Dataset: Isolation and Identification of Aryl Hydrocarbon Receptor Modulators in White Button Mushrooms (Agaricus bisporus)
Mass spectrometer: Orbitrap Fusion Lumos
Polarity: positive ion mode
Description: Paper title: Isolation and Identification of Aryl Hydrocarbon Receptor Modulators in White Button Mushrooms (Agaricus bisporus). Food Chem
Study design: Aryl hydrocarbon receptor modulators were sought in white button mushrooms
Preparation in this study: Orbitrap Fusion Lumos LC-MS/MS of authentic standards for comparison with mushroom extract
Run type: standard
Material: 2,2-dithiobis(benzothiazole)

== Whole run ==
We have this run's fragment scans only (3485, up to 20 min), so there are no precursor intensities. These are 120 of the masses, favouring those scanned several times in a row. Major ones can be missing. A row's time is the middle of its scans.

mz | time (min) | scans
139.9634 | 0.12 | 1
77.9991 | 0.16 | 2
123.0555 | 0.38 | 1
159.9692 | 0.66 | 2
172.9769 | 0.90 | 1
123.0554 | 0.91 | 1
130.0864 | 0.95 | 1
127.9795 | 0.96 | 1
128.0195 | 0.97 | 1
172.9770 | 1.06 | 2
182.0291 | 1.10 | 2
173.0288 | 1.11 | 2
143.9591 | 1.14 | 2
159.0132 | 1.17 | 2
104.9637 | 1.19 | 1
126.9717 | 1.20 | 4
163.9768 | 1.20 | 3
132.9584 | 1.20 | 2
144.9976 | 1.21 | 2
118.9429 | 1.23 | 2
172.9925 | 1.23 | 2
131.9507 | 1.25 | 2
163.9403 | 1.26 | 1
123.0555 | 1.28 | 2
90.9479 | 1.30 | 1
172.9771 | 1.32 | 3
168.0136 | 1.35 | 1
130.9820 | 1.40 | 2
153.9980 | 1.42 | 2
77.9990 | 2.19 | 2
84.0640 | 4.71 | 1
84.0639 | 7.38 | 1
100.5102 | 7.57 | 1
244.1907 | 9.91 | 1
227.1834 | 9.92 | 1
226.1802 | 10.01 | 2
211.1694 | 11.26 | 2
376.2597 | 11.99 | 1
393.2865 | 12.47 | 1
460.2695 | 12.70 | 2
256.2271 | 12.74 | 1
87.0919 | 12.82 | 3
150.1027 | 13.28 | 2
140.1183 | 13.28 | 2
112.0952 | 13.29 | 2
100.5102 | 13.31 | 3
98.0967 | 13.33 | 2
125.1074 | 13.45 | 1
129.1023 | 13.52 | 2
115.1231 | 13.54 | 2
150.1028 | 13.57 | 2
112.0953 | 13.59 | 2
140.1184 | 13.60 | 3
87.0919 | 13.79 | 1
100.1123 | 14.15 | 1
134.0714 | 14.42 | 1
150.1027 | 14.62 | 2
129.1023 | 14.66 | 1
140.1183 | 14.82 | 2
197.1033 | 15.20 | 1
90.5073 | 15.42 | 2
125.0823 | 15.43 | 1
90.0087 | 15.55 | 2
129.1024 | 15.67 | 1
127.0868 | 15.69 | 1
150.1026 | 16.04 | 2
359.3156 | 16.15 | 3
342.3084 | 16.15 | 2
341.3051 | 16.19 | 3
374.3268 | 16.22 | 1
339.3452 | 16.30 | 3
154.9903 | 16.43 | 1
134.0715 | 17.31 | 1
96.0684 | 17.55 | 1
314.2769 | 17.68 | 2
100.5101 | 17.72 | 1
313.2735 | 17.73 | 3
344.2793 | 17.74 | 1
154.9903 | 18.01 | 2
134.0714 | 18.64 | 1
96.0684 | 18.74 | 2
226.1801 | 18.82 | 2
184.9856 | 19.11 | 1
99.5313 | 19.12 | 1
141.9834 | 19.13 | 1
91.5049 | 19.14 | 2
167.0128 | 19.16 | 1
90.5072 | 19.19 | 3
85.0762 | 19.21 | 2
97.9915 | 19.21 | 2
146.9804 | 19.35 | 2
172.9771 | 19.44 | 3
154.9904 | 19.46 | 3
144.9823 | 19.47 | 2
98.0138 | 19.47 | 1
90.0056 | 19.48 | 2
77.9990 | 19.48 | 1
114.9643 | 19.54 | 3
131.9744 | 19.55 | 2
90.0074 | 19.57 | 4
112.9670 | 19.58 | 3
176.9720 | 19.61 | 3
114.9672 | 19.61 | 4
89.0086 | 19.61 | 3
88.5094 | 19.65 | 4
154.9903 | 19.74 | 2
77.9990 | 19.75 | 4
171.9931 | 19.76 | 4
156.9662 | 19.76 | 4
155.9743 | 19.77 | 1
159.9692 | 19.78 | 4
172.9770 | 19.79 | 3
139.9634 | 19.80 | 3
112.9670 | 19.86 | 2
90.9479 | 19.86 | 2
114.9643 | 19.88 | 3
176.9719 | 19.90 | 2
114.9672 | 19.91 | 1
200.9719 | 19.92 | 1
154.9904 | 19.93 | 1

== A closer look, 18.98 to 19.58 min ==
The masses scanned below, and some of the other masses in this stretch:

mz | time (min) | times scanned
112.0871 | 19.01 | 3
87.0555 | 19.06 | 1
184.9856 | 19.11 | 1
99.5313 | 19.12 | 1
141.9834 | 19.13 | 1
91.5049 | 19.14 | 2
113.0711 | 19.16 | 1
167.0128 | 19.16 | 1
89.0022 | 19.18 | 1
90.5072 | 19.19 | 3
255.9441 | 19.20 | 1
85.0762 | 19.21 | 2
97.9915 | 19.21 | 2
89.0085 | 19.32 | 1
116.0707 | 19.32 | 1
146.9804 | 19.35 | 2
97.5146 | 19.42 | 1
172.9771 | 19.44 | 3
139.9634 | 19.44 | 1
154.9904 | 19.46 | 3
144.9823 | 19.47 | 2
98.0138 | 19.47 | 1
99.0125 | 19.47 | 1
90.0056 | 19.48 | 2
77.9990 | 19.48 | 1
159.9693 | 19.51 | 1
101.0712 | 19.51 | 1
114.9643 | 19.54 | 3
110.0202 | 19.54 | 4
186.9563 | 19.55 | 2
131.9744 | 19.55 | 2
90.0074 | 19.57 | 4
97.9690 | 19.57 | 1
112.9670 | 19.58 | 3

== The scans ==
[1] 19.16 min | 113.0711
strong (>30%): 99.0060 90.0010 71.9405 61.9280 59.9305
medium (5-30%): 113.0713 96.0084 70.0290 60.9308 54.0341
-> Tentative composition C5H9N2O+. This spectrum alone may not be enough to confirm it. Much of the strong signal is not assigned to this ion.

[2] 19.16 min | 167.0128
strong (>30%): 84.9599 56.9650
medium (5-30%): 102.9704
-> Reads as calcium adduct ion (CaC5H7N2O2+).

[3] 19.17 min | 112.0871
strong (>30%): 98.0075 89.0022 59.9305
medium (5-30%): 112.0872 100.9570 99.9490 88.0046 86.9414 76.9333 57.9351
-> Tentative composition C5H10N3+. Much of the strong signal is not assigned to this ion.

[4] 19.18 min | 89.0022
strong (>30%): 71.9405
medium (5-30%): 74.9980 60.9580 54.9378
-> Reads as inorganic or metal-containing ion.

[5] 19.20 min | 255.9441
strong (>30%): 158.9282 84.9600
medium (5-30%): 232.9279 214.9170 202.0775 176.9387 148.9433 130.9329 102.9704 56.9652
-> Reads as inorganic or metal-containing ion.

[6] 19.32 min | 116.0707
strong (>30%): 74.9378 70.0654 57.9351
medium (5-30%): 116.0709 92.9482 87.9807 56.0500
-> Likely Proline, O=C(O)C1CCCN1 (C5H9NO2, [M+H]+).
Candidates for C5H9NO2 [M+H]+, with the chance of each: Proline, O=C(O)C1CCCN1 0.90; not listed 0.10
Fragment ions: 116.0709 precursor; 70.0654 C4H8N+ pyrrolinium (proline/pyrrolidine immonium); 56.0500 C3H6N+

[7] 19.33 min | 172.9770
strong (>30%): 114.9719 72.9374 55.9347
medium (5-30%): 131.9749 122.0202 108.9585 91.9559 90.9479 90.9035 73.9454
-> Reads as inorganic or metal-containing ion.

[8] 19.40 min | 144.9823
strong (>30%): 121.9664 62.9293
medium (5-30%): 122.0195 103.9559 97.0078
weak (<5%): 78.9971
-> Reads as inorganic or metal-containing ion.

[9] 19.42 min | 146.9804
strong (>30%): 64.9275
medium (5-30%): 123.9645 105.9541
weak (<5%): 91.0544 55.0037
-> Reads as inorganic or metal-containing ion.

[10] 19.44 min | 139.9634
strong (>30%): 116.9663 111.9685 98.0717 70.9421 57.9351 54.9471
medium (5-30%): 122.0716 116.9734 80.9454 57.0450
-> Reads as inorganic or metal-containing ion.

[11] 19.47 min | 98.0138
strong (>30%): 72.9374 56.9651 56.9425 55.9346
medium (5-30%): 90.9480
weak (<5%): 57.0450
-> Reads as inorganic or metal-containing ion.

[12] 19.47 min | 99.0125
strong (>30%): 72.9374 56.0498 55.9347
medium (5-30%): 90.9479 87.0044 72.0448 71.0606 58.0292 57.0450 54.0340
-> Small ions: 54.0340 C3H4N+. No formula scored well. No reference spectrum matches.

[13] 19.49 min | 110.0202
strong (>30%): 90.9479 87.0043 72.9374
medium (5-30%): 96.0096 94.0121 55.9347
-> Reads as inorganic or metal-containing ion.

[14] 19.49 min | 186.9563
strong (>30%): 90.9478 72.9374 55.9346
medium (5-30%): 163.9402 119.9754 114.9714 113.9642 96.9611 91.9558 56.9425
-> Reads as inorganic or metal-containing ion.

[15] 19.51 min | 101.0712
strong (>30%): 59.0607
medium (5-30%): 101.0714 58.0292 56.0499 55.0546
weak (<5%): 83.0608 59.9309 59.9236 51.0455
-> Likely formula C4H8N2O ([M+H]+, ion C4H9N2O+). Likely class: Carboxylic acids and derivatives.
Candidates for C4H8N2O [M+H]+, with the chance of each: N-(1-aminoethylidene)acetamide, CC(=O)N=C(C)N 0.19; N-(methyliminomethyl)acetamide, CN=CNC(C)=O 0.05; not listed 0.76
Fragment ions: 101.0714 precursor; 83.0608 C4H7N2+; 59.0607 C2H7N2+; 58.0292 C2H4NO+; 56.0499 C3H6N+

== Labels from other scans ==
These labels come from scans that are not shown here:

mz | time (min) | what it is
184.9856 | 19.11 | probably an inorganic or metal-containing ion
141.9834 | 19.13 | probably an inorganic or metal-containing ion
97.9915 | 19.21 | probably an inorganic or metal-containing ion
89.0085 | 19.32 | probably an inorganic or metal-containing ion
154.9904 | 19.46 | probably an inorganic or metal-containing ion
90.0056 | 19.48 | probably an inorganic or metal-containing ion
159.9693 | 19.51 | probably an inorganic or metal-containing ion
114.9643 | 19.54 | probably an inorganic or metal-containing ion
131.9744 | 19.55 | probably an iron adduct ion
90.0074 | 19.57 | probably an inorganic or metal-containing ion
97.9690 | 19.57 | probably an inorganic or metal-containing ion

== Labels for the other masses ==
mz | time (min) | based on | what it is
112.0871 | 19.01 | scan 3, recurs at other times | tentatively C5H10N3+ (the spectrum may be mixed) (perhaps background, or a peak's tail)
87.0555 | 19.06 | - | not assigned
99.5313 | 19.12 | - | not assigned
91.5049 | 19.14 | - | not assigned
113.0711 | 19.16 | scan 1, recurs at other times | tentatively C5H9N2O+ (the spectrum may be mixed) (perhaps background, or a peak's tail)
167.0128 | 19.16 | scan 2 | probably a calcium adduct ion
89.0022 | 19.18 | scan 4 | probably an inorganic or metal-containing ion
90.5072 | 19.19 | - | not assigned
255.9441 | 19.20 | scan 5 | probably an inorganic or metal-containing ion
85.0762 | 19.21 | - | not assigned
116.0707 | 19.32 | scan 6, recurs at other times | likely Proline, C5H9NO2 [M+H]+ (perhaps background, or a peak's tail)
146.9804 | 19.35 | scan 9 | probably an inorganic or metal-containing ion
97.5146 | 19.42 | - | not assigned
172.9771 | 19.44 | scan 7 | probably an inorganic or metal-containing ion
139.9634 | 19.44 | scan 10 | probably an inorganic or metal-containing ion
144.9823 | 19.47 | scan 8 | probably an inorganic or metal-containing ion
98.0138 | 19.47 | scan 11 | probably an inorganic or metal-containing ion
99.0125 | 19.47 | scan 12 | not assigned
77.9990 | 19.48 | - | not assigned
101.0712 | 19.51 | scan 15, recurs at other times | probably C4H8N2O [M+H]+ (perhaps background, or a peak's tail)
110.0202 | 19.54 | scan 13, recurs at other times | probably an inorganic or metal-containing ion (perhaps background, or a peak's tail)
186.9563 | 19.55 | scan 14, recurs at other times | probably an inorganic or metal-containing ion (perhaps background, or a peak's tail)
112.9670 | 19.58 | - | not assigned